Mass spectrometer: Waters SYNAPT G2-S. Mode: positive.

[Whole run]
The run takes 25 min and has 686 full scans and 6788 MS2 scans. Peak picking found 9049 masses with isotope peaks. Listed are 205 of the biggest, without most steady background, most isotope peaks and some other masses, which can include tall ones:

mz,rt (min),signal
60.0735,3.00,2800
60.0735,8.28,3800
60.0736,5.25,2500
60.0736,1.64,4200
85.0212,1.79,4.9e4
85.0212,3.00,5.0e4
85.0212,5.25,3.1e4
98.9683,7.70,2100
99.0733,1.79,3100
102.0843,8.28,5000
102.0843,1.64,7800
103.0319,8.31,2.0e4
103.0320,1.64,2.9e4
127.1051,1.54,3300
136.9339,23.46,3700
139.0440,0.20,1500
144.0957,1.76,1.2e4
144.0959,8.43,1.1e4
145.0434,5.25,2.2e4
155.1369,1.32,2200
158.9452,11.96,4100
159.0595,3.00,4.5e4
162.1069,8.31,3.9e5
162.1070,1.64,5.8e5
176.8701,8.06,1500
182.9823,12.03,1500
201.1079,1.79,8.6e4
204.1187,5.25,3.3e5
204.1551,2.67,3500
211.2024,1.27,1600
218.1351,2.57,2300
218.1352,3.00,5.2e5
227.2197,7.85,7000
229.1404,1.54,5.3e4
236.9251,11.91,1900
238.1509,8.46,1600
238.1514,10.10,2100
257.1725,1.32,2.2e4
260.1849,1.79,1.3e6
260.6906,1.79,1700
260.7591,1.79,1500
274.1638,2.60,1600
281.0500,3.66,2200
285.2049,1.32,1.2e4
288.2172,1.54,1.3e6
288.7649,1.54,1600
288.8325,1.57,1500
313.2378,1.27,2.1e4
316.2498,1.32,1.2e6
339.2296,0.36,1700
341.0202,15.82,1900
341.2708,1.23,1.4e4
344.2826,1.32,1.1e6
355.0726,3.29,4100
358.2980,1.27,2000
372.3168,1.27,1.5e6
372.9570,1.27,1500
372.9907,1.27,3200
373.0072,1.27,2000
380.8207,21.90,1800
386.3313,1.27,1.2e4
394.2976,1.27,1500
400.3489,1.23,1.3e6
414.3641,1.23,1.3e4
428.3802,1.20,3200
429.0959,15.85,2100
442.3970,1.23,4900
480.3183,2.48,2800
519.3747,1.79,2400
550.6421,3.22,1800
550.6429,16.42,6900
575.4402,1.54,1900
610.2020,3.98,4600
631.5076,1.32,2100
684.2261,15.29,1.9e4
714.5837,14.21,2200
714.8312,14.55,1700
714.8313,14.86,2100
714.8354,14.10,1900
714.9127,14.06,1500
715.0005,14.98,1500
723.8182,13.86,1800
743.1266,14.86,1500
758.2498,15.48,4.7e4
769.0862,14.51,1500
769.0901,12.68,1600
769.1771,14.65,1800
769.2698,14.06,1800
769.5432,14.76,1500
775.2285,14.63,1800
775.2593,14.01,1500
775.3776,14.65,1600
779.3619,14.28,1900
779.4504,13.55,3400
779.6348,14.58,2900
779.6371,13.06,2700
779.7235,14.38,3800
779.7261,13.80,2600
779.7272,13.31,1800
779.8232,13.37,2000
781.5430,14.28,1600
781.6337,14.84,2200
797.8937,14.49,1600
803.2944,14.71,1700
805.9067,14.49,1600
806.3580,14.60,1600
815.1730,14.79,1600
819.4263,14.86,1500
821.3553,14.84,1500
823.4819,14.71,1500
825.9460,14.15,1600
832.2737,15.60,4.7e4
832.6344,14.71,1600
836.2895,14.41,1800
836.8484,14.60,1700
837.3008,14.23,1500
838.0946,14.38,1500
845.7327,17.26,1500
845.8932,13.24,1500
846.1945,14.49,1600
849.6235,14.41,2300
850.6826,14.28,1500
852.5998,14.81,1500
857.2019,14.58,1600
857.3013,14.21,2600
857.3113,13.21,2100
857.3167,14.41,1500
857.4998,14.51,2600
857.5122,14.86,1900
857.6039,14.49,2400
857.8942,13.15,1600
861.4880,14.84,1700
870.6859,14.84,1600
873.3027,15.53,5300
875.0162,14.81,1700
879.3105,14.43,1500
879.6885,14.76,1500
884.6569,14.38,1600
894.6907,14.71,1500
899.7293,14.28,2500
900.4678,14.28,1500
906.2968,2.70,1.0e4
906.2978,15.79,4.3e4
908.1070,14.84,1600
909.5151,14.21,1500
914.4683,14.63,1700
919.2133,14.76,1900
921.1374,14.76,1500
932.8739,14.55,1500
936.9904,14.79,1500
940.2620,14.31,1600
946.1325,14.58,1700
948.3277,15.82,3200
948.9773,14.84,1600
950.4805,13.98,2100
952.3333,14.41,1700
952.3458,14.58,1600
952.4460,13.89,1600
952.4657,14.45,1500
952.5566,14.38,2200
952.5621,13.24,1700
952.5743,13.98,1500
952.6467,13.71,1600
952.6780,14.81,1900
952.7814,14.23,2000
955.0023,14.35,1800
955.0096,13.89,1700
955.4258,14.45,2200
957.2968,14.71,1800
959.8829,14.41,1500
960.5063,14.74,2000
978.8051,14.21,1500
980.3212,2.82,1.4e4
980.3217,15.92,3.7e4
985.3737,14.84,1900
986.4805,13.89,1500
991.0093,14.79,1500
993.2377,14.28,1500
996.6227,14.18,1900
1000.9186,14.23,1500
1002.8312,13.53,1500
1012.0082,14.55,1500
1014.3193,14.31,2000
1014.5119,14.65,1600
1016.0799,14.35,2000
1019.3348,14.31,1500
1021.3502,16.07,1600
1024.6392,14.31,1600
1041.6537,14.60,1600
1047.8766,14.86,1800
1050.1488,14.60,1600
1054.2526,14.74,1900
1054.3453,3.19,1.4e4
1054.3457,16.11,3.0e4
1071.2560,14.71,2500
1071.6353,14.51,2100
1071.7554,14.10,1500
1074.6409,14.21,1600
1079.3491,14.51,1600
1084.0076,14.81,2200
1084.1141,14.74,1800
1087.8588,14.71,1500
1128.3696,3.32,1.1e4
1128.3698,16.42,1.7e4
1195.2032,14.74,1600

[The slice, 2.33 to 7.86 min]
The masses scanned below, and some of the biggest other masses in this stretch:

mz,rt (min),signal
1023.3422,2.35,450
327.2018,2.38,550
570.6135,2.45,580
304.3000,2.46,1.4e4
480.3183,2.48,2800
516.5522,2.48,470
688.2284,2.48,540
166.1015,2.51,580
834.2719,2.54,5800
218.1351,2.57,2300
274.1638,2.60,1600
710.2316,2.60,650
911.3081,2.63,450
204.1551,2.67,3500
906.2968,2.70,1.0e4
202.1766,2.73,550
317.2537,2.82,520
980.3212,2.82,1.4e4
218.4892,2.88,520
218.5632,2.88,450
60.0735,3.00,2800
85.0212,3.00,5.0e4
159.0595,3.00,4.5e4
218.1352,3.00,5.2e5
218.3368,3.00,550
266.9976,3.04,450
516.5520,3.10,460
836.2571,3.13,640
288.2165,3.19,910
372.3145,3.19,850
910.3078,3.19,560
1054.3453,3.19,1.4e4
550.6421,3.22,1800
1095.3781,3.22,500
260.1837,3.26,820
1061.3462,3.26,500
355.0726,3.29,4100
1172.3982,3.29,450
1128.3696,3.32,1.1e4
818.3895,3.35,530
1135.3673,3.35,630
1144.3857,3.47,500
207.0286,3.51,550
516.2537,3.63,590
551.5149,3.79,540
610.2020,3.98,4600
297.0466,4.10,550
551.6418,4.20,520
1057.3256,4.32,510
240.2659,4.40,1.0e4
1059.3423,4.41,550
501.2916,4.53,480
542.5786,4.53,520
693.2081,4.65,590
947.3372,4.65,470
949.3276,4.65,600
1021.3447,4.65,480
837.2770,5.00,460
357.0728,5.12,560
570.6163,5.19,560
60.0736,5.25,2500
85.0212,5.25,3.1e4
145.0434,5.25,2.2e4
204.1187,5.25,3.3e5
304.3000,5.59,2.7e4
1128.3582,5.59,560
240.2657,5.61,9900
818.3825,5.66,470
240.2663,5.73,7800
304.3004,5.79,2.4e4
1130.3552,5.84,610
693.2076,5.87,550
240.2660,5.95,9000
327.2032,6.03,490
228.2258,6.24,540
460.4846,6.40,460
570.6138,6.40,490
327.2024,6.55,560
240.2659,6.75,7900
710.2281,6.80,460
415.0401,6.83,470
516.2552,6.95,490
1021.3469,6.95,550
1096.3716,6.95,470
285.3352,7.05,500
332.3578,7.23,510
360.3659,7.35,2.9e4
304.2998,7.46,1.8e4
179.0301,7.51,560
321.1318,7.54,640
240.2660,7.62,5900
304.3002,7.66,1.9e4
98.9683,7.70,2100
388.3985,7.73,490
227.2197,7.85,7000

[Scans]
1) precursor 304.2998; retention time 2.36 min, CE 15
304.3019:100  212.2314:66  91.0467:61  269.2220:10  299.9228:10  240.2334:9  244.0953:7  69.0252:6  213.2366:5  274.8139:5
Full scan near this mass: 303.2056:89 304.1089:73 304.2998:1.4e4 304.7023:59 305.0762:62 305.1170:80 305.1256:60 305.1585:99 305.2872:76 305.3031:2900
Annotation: Composition C21H38N+; not identified further. This scan alone may not settle the call. Much of the strong signal is not assigned to this ion.

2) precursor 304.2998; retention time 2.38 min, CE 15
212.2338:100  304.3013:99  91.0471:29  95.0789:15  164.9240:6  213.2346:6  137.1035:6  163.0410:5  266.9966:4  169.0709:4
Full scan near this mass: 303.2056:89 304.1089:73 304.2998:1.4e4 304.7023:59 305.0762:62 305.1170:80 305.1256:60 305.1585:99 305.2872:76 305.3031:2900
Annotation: Composition C21H38N+; not identified further. This scan alone may not settle the call. Much of the strong signal is not assigned to this ion.

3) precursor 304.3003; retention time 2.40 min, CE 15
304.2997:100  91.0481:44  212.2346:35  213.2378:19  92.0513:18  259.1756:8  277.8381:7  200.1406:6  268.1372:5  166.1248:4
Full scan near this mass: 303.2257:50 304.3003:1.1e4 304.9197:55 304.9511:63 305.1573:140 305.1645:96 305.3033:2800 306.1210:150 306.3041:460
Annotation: Best ion formula, uncertain: C21H38N+.

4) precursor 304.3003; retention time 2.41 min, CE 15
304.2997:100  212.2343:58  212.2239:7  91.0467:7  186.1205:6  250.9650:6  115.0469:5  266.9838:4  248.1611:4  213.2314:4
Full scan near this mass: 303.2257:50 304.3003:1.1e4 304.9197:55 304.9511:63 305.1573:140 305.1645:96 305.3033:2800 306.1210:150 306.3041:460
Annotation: [M]+ of C21H38N; a weak lead is Benzododecinium, CCCCCCCCCCCC[N+](C)(C)Cc1ccccc1 or something close to it.
Peak assignments: 304.2997 precursor; 212.2343 C14H30N+ (C7H8 lost)

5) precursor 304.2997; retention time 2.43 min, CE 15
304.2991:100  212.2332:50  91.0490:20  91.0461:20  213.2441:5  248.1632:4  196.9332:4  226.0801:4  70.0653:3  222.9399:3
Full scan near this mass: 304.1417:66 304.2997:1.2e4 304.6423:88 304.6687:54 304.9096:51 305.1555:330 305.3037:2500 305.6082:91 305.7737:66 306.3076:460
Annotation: Composition C21H38N+; not identified further.

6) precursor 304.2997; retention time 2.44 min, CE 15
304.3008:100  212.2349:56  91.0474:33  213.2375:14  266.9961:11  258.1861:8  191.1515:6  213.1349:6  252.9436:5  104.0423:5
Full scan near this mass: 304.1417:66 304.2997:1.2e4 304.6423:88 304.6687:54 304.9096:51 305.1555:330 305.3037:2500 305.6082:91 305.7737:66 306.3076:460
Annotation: [M]+ of C21H38N; a weak lead is Benzododecinium, CCCCCCCCCCCC[N+](C)(C)Cc1ccccc1 or something close to it.

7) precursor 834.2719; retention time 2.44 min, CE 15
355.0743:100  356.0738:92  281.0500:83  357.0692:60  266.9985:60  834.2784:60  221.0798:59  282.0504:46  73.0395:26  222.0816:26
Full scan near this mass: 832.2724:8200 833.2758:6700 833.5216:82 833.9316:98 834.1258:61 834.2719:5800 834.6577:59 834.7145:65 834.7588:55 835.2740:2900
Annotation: Likely siloxane background ion. This scan alone may not settle the call.

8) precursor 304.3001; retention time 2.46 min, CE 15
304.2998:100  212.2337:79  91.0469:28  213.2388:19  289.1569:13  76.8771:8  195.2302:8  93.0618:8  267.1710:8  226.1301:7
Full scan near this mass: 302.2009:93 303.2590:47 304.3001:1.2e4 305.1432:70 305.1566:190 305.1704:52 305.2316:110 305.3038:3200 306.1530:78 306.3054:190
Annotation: Composition C21H38N+; not identified further. This scan alone may not settle the call. Much of the strong signal is not assigned to this ion.

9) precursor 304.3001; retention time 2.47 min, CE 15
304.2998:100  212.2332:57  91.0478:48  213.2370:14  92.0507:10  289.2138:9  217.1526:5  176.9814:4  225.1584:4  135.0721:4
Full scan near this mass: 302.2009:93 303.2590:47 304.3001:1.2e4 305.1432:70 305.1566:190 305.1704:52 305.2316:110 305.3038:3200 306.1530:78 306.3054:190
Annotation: Composition C21H38N+; not identified further. This scan alone may not settle the call. Much of the strong signal is not assigned to this ion.

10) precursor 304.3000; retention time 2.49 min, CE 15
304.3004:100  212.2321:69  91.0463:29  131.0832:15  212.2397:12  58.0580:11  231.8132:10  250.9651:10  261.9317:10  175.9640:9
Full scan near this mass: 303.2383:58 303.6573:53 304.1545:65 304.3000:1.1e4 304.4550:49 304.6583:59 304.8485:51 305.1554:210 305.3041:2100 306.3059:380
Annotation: Best ion formula, uncertain: C21H38N+. Much of the strong signal is not assigned to this ion.

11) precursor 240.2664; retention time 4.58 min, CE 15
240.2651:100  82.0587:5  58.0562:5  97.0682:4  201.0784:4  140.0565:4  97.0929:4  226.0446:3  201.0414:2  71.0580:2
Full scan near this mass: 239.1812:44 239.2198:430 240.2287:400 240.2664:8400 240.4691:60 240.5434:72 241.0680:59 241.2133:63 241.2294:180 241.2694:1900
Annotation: Composition C16H34N+; not identified further. Possibly formed in the source.

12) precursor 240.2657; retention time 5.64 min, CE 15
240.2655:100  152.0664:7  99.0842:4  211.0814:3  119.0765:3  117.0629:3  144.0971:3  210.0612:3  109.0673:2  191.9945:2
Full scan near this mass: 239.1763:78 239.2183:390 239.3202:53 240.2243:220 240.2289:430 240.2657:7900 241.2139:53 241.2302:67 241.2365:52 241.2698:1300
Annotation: Composition C16H34N+; not identified further. Possibly formed in the source.

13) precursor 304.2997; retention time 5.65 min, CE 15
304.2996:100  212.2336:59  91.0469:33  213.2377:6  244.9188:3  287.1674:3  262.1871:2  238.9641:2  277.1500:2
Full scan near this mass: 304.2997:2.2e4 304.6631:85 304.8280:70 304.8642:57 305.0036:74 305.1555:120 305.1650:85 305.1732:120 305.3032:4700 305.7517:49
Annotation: Composition C21H38N+; not identified further. This scan alone may not settle the call.

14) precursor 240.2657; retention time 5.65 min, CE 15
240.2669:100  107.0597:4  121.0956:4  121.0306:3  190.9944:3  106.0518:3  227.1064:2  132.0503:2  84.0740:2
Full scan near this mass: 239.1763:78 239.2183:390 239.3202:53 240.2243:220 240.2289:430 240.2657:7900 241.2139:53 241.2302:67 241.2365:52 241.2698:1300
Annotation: Composition C16H34N+; not identified further. Possibly formed in the source.

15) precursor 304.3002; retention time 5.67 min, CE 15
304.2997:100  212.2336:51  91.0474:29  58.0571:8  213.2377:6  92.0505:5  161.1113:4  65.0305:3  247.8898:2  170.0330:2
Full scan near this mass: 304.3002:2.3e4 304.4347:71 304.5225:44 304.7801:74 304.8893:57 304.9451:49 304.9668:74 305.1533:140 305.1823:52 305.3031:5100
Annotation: Composition C21H38N+; not identified further. This scan alone may not settle the call.

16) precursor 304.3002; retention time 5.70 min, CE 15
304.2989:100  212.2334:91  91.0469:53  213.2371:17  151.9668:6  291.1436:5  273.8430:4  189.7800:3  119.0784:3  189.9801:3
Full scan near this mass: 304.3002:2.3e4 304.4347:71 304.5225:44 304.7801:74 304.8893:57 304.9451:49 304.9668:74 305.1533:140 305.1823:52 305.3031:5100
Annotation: Composition C21H38N+; not identified further. This scan alone may not settle the call.

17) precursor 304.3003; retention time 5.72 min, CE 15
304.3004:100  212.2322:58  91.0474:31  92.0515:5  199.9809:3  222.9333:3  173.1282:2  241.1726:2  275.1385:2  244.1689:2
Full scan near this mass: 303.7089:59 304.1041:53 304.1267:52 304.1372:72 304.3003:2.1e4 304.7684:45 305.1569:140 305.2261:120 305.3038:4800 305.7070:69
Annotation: Composition C21H38N+; not identified further. This scan alone may not settle the call.

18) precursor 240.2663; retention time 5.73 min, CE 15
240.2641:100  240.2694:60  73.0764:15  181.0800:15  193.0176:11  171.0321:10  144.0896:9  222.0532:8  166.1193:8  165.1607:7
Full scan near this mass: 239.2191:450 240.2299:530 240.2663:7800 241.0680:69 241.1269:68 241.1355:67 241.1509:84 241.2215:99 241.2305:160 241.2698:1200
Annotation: Composition C16H34N+; not identified further. Possibly formed in the source.

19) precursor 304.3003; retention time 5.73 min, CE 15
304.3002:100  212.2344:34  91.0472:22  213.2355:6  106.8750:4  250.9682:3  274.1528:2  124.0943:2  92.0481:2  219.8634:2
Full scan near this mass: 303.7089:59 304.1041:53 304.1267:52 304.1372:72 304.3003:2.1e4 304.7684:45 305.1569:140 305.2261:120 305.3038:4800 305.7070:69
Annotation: Likely Benzododecinium, CCCCCCCCCCCC[N+](C)(C)Cc1ccccc1 or a close isomer (C21H38N, [M]+). Likely class: Benzene and substituted derivatives. This scan alone may not settle the call.
Peak assignments: 304.3002 precursor; 212.2344 C14H30N+ (C7H8 lost)

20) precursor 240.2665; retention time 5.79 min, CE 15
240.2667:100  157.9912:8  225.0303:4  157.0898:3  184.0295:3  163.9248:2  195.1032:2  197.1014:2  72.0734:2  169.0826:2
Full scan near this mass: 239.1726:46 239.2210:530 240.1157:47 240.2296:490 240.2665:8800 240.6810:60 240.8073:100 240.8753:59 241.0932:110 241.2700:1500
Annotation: Composition C16H34N+; not identified further. Possibly formed in the source.

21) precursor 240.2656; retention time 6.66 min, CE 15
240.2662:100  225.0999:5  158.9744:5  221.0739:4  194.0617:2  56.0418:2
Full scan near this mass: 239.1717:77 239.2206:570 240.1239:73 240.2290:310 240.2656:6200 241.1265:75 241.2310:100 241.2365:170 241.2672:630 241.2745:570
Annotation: Composition C16H34N+; not identified further. Possibly formed in the source.

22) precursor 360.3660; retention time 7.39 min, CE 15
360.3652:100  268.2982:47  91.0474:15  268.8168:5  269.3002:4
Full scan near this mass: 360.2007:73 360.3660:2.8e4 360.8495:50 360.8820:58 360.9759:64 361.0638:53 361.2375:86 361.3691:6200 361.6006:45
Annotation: Likely Cetalkonium, CCCCCCCCCCCCCCCC[N+](C)(C)Cc1ccccc1 or a close isomer (C25H46N, [M]+). This scan alone may not settle the call.
Peak assignments: 360.3652 precursor; 268.2982 C18H38N+ (C7H8 lost)

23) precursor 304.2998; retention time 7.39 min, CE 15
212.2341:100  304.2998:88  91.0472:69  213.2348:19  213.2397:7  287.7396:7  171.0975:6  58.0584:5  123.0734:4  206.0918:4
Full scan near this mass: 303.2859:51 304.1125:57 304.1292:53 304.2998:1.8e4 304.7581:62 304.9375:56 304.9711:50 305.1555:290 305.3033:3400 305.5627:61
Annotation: Likely Benzododecinium, CCCCCCCCCCCC[N+](C)(C)Cc1ccccc1 or a close isomer (C21H38N, [M]+). Likely class: Benzene and substituted derivatives. This scan alone may not settle the call.
Peak assignments: 304.2998 precursor; 212.2341 C14H30N+ (C7H8 lost)

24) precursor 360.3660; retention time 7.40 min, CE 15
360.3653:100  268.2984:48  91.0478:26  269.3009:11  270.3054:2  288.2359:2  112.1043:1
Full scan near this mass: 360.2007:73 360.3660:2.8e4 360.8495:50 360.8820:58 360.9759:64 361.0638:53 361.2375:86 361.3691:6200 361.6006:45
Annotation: Likely Cetalkonium, CCCCCCCCCCCCCCCC[N+](C)(C)Cc1ccccc1 or a close isomer (C25H46N, [M]+). This scan alone may not settle the call.
Peak assignments: 268.2984 C18H38N+ (C7H8 lost)

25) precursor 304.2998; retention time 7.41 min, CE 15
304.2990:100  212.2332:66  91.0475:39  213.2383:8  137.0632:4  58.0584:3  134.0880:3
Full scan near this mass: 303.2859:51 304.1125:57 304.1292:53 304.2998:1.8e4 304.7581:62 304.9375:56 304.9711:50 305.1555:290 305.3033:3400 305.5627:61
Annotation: Composition C21H38N+; not identified further. This scan alone may not settle the call. Much of the strong signal is not assigned to this ion.

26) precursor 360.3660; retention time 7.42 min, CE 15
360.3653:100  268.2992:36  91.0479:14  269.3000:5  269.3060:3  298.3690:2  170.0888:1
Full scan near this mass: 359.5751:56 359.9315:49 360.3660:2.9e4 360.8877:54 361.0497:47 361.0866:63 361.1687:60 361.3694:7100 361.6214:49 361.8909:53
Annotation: Likely Cetalkonium, CCCCCCCCCCCCCCCC[N+](C)(C)Cc1ccccc1 or a close isomer (C25H46N, [M]+). Likely class: Benzene and substituted derivatives. This scan alone may not settle the call.
Peak assignments: 360.3653 precursor; 268.2992 C18H38N+ (C7H8 lost)

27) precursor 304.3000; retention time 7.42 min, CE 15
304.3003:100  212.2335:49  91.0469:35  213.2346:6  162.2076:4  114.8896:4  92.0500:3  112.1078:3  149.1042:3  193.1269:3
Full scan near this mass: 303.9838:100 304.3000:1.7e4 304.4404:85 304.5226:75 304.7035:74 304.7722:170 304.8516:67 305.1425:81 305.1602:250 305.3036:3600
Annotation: Composition C21H38N+; not identified further. This scan alone may not settle the call.

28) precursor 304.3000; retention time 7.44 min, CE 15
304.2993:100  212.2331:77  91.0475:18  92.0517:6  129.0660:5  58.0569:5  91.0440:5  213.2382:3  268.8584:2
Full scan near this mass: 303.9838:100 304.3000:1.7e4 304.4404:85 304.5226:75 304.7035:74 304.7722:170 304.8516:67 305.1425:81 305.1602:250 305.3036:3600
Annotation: Composition C21H38N+; not identified further. This scan alone may not settle the call.

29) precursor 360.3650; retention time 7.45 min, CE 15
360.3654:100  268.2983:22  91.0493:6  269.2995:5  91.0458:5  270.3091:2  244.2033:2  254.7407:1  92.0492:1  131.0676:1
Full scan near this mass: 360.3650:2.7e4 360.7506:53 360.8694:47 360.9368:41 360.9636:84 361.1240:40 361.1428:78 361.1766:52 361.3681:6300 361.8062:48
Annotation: Likely Cetalkonium, CCCCCCCCCCCCCCCC[N+](C)(C)Cc1ccccc1 or a close isomer (C25H46N, [M]+). Likely class: Benzene and substituted derivatives. This scan alone may not settle the call.
Peak assignments: 268.2983 C18H38N+ (C7H8 lost)

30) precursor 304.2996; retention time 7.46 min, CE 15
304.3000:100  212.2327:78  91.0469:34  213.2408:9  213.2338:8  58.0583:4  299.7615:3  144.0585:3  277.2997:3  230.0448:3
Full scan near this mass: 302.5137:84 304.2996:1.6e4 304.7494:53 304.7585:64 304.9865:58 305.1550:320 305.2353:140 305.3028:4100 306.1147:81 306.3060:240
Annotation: Composition C21H38N+; not identified further. This scan alone may not settle the call. Much of the strong signal is not assigned to this ion.

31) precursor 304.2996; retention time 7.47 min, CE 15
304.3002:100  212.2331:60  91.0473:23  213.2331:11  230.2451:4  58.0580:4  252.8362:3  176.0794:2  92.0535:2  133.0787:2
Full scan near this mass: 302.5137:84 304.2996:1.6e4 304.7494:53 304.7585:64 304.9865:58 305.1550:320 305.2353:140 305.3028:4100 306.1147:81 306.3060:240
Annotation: Composition C21H38N+; not identified further. This scan alone may not settle the call.

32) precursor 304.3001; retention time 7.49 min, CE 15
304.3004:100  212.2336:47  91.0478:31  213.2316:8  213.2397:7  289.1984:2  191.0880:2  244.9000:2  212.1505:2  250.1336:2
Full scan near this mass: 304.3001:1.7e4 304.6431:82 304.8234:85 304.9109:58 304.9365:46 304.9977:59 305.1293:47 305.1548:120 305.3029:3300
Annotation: Composition C21H38N+; not identified further. This scan alone may not settle the call.

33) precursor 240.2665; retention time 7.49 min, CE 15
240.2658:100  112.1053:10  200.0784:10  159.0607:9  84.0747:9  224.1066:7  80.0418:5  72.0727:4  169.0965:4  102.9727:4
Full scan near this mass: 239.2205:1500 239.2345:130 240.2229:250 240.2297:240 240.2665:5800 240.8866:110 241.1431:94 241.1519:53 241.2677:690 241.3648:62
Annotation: Composition C16H34N+; not identified further. Possibly formed in the source.

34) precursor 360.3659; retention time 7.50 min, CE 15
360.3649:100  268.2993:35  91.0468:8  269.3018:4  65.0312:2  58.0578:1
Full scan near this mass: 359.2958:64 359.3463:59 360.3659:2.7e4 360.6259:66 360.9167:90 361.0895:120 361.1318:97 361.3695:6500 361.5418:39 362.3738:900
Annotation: Likely Cetalkonium, CCCCCCCCCCCCCCCC[N+](C)(C)Cc1ccccc1 or a close isomer (C25H46N, [M]+). Likely class: Benzene and substituted derivatives. This scan alone may not settle the call.
Peak assignments: 360.3649 precursor; 268.2993 C18H38N+ (C7H8 lost)

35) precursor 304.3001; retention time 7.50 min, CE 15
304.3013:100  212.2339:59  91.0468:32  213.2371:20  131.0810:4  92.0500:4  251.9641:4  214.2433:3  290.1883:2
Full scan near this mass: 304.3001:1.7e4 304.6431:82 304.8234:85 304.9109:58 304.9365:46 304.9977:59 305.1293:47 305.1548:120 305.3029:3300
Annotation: Likely Benzododecinium, CCCCCCCCCCCC[N+](C)(C)Cc1ccccc1 or a close isomer (C21H38N, [M]+). Likely class: Benzene and substituted derivatives.
Peak assignments: 304.3013 precursor; 212.2339 C14H30N+ (C7H8 lost)
Ranked candidates for C21H38N [M]+: Benzododecinium, CCCCCCCCCCCC[N+](C)(C)Cc1ccccc1: 47%; other: 53%

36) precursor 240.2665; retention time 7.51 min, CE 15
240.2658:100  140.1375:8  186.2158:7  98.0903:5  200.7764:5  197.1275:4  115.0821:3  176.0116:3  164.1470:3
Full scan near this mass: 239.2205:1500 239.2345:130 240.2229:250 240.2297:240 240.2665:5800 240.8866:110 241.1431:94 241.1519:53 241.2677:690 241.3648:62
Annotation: Composition C16H34N+; not identified further. Possibly formed in the source.

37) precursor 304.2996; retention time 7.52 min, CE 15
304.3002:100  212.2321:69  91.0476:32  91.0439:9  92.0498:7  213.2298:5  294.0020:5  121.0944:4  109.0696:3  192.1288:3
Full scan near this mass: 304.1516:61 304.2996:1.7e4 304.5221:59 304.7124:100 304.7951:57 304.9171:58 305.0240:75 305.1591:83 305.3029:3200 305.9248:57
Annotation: Composition C21H38N+; not identified further. Much of the strong signal is not assigned to this ion.

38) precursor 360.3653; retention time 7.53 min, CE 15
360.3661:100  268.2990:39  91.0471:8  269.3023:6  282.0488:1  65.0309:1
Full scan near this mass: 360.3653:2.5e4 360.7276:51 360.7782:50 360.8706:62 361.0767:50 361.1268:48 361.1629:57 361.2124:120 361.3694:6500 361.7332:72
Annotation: Tentative formulas, best first: C25H46N+, score 0.21.

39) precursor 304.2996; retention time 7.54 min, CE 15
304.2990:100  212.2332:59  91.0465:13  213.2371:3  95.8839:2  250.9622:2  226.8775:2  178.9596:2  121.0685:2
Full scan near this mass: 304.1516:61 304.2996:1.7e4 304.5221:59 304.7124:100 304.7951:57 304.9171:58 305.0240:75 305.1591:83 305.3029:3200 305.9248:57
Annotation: Composition C21H38N+; not identified further. This scan alone may not settle the call.

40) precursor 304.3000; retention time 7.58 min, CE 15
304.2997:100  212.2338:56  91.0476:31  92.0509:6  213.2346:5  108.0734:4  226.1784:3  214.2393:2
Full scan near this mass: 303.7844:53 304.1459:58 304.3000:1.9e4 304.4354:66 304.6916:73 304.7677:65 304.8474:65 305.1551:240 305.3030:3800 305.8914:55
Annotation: Composition C21H38N+; not identified further. This scan alone may not settle the call.

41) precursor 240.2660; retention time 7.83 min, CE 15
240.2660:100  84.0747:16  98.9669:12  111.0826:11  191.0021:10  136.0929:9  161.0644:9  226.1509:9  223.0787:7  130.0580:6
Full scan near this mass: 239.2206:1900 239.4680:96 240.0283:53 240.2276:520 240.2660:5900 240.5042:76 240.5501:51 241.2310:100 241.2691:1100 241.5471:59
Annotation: Composition C16H34N+; not identified further. Possibly formed in the source.

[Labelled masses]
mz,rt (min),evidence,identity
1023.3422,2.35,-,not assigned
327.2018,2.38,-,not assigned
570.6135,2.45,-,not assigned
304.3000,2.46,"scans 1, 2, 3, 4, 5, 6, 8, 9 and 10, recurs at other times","tentatively Benzododecinium or an isomer, C21H38N [M]+, usually a lab contaminant (perhaps background, or a peak's tail)"
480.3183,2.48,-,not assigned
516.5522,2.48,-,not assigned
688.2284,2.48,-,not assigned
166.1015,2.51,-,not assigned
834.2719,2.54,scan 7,probably a siloxane background ion
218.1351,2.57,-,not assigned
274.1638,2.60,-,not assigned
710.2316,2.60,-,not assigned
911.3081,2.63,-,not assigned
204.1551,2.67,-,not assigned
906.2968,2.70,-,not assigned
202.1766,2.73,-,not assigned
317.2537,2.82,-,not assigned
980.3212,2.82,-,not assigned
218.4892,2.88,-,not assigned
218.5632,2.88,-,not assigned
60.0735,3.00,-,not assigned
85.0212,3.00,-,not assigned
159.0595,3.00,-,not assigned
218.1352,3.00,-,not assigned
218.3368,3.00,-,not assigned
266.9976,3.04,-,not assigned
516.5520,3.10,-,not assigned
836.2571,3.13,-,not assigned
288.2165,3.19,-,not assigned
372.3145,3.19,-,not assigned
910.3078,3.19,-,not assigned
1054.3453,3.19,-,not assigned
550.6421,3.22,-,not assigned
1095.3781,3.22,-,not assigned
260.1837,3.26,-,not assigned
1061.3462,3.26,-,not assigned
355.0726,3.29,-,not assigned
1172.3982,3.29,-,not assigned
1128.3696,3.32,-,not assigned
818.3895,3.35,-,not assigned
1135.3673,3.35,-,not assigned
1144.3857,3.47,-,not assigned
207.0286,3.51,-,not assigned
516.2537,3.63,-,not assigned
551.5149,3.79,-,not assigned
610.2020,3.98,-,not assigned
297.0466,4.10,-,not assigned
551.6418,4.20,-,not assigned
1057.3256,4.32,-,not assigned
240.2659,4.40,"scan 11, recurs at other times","probably C16H34N+ (perhaps background, or a peak's tail)"
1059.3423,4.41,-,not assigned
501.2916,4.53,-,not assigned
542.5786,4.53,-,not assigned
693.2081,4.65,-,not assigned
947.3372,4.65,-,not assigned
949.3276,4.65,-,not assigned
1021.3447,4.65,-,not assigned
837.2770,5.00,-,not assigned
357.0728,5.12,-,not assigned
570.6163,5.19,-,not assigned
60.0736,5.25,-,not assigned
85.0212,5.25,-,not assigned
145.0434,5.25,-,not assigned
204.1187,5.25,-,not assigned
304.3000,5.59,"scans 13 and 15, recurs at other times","probably C21H38N+ (perhaps background, or a peak's tail)"
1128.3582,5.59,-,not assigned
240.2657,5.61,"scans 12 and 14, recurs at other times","probably C16H34N+ (perhaps background, or a peak's tail)"
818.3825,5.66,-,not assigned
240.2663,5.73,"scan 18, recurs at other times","probably C16H34N+ (perhaps background, or a peak's tail)"
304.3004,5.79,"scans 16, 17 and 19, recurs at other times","likely Benzododecinium or an isomer, C21H38N [M]+, usually a lab contaminant (perhaps background, or a peak's tail)"
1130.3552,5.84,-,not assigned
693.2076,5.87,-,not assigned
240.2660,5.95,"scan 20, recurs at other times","probably C16H34N+ (perhaps background, or a peak's tail)"
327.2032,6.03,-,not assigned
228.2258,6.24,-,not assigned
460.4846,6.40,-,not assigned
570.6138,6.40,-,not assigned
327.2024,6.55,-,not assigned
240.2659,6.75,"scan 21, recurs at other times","probably C16H34N+ (perhaps background, or a peak's tail)"
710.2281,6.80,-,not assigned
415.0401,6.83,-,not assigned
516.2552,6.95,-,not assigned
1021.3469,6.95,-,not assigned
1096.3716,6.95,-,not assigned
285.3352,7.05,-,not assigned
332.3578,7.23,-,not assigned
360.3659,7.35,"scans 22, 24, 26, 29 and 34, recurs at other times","likely Cetalkonium or an isomer, C25H46N [M]+, usually a lab contaminant (perhaps background, or a peak's tail)"
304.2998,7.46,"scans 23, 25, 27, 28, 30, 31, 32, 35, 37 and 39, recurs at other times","likely Benzododecinium or an isomer, C21H38N [M]+, usually a lab contaminant (perhaps background, or a peak's tail)"
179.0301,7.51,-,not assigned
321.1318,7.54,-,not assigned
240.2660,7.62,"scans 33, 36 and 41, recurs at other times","probably C16H34N+ (perhaps background, or a peak's tail)"
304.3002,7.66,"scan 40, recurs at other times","probably C21H38N+ (perhaps background, or a peak's tail)"
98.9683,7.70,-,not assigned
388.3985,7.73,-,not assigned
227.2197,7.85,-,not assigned